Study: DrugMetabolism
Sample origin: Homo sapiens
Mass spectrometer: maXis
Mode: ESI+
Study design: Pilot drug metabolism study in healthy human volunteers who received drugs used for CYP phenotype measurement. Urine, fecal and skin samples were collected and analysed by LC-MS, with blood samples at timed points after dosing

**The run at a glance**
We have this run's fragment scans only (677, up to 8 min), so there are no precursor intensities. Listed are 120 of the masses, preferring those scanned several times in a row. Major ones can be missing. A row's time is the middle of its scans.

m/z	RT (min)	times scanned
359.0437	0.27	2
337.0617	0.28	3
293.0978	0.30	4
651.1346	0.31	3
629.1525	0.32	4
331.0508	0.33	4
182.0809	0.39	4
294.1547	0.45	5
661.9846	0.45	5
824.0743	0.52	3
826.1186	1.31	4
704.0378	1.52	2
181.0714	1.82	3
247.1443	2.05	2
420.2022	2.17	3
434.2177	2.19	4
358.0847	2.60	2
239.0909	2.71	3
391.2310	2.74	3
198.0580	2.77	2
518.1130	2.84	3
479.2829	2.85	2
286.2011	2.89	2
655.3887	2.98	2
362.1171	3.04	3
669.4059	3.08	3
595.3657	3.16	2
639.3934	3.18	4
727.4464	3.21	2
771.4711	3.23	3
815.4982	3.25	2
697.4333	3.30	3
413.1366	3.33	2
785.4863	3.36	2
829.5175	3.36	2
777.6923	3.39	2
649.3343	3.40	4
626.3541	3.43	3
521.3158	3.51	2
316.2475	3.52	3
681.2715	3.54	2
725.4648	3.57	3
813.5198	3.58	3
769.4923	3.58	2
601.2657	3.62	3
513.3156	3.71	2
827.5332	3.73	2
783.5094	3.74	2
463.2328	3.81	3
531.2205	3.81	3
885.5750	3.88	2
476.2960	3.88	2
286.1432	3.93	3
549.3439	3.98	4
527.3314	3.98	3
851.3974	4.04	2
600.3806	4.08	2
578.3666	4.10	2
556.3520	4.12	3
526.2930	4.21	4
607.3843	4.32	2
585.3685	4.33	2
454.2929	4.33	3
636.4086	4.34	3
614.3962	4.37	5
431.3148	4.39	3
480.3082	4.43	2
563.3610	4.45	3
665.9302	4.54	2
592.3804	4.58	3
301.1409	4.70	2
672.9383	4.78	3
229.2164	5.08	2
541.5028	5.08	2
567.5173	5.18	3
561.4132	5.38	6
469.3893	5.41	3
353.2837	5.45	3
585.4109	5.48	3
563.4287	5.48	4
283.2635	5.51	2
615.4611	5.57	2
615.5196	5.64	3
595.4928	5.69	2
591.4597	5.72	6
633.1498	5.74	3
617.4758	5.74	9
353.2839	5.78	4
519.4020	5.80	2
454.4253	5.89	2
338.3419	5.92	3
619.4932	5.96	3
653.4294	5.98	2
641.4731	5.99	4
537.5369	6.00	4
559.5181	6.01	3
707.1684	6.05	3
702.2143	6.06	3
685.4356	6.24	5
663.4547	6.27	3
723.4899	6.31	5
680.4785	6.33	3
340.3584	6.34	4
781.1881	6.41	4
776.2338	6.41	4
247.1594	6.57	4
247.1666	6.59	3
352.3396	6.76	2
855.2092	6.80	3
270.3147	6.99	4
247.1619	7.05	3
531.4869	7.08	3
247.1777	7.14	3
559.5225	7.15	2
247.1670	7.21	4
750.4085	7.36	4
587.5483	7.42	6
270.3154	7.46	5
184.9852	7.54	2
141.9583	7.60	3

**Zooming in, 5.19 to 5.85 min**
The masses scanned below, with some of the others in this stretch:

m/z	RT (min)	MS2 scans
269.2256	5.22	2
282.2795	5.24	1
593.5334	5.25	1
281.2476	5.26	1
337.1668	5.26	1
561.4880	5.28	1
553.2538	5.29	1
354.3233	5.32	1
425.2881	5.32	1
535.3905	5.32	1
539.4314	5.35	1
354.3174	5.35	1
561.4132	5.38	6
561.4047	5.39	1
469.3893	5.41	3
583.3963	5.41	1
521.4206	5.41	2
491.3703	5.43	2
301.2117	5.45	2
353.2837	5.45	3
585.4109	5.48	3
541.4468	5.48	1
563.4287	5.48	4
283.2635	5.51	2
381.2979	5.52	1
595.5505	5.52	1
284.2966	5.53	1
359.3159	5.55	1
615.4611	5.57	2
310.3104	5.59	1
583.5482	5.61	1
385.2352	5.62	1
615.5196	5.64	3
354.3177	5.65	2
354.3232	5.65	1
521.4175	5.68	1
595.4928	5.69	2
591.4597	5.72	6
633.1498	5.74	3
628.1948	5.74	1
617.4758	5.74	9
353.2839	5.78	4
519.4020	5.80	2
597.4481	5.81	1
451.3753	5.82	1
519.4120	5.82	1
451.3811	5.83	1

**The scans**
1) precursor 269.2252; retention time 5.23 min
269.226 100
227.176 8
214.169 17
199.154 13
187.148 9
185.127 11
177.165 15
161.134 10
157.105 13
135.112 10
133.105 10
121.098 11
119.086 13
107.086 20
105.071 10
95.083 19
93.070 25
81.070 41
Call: Best ion formula, uncertain: C20H29+.
Chance of each structure for C20H28 [M+H]+:
  Anhydrovitamin A, C=CC(C)=CC=CC(C)=CC=C1C(C)=CCCC1(C)C, p=0.11
  something else, p=0.89
Fragment ions:
  269.226 C20H29+ (precursor)
  227.176 C17H23+
  187.148 C14H19+
  119.086 C9H11+
  107.086 C8H11+
  105.071 C8H9+
  95.083 C7H11+
  93.070 C7H9+
  81.070 C6H9+

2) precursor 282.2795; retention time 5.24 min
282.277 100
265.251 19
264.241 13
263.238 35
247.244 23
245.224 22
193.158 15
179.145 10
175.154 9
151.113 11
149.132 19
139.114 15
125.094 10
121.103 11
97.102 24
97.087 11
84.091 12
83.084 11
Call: Best ion formula, uncertain: C18H36NO+.

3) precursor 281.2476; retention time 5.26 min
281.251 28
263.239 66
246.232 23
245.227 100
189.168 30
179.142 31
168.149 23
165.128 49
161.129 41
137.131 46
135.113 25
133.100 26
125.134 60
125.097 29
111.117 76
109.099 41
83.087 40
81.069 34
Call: Ion formula C18H33O2+; adduct and structure open.
Fragment ions:
  245.227 C18H29+
  179.142 C12H19O+
  165.128 C11H17O+
  137.131 C10H17+
  133.100 C10H13+
  125.097 C8H13O+
  111.117 C8H15+
  109.099 C8H13+
  83.087 C6H11+
  81.069 C6H9+

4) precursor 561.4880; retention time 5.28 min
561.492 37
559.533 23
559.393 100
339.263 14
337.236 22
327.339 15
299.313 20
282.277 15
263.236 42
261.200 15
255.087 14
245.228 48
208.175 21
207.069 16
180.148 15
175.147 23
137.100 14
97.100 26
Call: Best ion formula, uncertain: C36H65O4+.

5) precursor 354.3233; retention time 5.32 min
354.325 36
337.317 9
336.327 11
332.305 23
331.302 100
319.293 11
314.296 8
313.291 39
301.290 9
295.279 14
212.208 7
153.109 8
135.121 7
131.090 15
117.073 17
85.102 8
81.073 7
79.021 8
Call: By mass alone: 85.102 C6H13+.

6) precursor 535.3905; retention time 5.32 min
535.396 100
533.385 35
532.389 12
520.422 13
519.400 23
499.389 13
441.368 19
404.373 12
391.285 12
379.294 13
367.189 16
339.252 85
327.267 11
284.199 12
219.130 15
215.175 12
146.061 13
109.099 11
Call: No confident match or formula.

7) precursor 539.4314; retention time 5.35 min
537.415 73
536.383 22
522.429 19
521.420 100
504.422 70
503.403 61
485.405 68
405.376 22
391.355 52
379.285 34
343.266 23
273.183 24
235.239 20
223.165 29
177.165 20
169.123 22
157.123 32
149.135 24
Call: Best ion formula, uncertain: C32H59O6+. This scan alone may not settle the call.

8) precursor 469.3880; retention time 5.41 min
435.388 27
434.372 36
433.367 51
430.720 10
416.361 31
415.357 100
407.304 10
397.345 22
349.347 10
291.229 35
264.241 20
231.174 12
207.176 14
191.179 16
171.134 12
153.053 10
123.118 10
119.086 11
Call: Best ion formula, uncertain: C28H53O5+. This scan alone may not settle the call.
Fragment ions:
  433.367 C28H49O3+
  415.357 C28H47O2+
  397.345 C28H45O+
  349.347 C24H45O+
  231.174 C16H23O+
  191.179 C14H23+
  153.053 C8H9O3+
  119.086 C9H11+

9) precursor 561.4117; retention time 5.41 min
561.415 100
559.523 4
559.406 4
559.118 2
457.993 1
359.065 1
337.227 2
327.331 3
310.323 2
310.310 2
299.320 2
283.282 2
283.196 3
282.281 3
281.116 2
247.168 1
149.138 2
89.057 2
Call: Best ion formula, uncertain: C32H58NaO6+. This scan alone may not settle the call.

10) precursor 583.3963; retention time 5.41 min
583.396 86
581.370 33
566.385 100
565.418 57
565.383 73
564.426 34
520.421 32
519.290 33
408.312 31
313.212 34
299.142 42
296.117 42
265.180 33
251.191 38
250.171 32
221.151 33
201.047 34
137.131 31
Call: Best ion formula, uncertain: C34H56NaO6+. Another ion of the same compound would help confirm this. Some main peaks are unassigned, so the spectrum may be mixed.

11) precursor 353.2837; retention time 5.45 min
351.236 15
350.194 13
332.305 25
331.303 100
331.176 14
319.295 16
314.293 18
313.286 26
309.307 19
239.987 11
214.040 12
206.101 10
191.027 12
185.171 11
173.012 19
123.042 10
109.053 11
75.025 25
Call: Losses from the precursor: H2S to 319.295.

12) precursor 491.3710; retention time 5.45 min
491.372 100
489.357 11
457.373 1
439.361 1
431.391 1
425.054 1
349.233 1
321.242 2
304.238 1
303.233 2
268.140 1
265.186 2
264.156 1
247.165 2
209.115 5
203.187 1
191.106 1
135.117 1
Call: Best ion formula, uncertain: C30H51O5+. This scan alone may not settle the call.

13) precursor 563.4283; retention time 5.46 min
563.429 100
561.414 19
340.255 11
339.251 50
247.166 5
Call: Ion C32H60NaO6+, likely [M+Na]+ of C32H60O6; structure open.

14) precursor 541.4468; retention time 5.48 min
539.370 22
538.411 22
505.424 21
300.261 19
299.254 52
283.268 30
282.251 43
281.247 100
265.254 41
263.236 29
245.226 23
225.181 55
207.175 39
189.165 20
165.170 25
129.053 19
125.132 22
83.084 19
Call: Elutes with scan 13, and together they fit one molecule, C32H60O6, as [M+Na]+ there and [M+H]+ here. That would make the ion C32H61O6+.
Fragment ions:
  505.424 C32H57O4+
  299.254 C18H35O3+
  281.247 C18H33O2+
  265.254 C18H33O+
  263.236 C18H31O+
  245.226 C18H29+
  207.175 C14H23O+
  129.053 C6H9O3+
  125.132 C9H17+
  83.084 C6H11+

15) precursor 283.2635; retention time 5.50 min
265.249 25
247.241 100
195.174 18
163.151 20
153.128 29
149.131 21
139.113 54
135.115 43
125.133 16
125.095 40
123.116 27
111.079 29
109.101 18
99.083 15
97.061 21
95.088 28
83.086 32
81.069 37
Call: Losses from the precursor: 2 H2O to 247.241. By mass alone: 139.113 C9H15O+, 125.133 C9H17+, 109.101 C8H13+, 83.086 C6H11+.

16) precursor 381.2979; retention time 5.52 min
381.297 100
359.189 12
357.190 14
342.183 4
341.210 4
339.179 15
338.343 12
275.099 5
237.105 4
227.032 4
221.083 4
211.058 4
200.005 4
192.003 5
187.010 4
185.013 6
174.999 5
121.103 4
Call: Ion formula C21H42NaO4+; adduct and structure open. Another ion of the same compound would help confirm this.

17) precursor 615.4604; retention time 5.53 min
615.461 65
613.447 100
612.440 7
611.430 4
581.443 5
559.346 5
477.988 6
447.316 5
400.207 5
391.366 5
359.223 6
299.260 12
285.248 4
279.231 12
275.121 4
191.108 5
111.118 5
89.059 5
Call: Best ion formula, uncertain: C36H64NaO6+. This scan alone may not settle the call.

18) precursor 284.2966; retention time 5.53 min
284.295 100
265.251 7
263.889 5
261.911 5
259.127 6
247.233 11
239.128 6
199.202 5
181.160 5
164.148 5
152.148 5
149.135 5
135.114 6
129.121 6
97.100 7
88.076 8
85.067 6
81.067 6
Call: Best ion formula, uncertain: C18H38NO+. This scan alone may not settle the call.

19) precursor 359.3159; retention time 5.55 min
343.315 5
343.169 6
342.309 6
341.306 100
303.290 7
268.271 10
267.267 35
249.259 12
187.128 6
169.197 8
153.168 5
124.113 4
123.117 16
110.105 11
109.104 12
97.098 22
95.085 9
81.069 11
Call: Likely the lipid MG 18:0 (C21H42O4, [M+H]+).
Fragment ions:
  341.306 C21H41O3+
  303.290 C18H39O3+
  267.267 C18H35O+
  249.259 C18H33+
  123.117 C9H15+
  95.085 C7H11+
  81.069 C6H9+

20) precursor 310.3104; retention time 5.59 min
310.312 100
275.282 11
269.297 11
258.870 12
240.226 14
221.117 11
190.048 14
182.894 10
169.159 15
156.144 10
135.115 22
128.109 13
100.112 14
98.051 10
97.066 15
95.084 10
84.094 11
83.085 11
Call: Best ion formula, uncertain: C20H40NO+.

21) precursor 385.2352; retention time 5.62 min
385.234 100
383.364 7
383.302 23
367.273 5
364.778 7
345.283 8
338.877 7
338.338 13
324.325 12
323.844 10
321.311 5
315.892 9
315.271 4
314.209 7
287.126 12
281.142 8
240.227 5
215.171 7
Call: Ion formula C22H34NaO4+; adduct and structure open. Another ion of the same compound would help confirm this.

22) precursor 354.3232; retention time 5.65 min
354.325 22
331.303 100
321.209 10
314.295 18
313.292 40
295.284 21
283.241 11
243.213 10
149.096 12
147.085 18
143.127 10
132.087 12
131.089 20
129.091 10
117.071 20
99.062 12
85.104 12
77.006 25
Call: No annotation.

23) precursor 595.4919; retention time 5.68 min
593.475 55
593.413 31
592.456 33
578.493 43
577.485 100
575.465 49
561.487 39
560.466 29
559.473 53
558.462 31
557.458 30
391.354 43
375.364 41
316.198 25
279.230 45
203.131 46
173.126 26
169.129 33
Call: Best ion formula, uncertain: C36H67O6+.

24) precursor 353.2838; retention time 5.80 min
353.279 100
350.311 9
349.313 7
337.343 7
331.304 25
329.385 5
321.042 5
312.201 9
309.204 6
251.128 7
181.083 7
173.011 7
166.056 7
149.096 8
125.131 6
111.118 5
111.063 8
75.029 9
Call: By mass alone: 125.131 C9H17+.

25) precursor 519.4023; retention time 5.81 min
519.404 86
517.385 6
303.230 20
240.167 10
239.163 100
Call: Best ion formula, uncertain: C32H55O5+. This scan alone may not settle the call.
Fragment ions:
  519.404 C32H55O5+ (precursor)
  303.230 C20H31O2+
  239.163 C14H23O3+

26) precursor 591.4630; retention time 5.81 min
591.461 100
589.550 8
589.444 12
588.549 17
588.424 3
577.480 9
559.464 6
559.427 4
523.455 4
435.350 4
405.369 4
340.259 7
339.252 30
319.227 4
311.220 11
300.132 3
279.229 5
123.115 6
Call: Best ion formula, uncertain: C36H63O6+. This scan alone may not settle the call.

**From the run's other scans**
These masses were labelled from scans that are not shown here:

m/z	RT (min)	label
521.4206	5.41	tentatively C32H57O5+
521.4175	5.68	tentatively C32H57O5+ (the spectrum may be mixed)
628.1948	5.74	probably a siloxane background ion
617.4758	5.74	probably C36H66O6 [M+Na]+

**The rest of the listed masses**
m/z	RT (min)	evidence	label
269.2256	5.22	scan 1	tentatively C20H29+
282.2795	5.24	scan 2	tentatively C18H36NO+
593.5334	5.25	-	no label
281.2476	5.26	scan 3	C18H33O2+
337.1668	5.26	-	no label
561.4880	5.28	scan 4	tentatively C36H65O4+
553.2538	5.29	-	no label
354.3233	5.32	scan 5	no label
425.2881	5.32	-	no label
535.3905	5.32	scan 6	no label
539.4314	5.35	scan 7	tentatively C32H59O6+
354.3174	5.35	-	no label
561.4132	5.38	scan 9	tentatively C32H58NaO6+
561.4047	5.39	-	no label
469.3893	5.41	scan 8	tentatively C28H53O5+
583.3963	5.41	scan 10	tentatively C34H56NaO6+ (the spectrum may be mixed)
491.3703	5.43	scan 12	tentatively C30H51O5+
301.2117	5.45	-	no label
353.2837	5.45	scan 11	no label
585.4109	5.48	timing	probably [M+2Na-H]+ of the molecule that gives 563.4287 (C32H60O6)
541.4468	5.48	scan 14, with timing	probably [M+H]+ of the molecule that gives 563.4287 (C32H60O6)
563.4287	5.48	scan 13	probably C32H60O6 [M+Na]+
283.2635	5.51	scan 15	no label
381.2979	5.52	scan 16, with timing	probably [M+Na]+ of the molecule that gives 359.3159 (likely MG 18:0)
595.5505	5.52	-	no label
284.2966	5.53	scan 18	tentatively C18H38NO+
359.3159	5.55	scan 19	likely MG 18:0, C21H42O4 [M+H]+
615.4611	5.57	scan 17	tentatively C36H64NaO6+
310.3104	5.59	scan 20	tentatively C20H40NO+
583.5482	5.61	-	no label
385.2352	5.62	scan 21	probably C22H34NaO4+
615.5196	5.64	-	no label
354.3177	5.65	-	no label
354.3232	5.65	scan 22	no label
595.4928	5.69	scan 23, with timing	probably [M+H]+ of the molecule that gives 617.4758 (C36H66O6)
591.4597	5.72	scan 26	tentatively C36H63O6+
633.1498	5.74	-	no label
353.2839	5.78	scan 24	no label
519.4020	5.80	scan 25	tentatively C32H55O5+
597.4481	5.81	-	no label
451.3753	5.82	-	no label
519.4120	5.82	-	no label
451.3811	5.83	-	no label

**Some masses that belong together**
- At 5.48 min, 3 masses probably come from one molecule, C32H60O6: 563.4287 [M+Na]+, 541.4468 [M+H]+ and 585.4109 [M+2Na-H]+.
- At 5.55 min, 2 masses probably come from one molecule, likely MG 18:0 (C21H42O4): 359.3159 [M+H]+ and 381.2979 [M+Na]+.
- At 5.74 min, 2 masses probably come from one molecule, C36H66O6: 617.4758 [M+Na]+ and 595.4928 [M+H]+.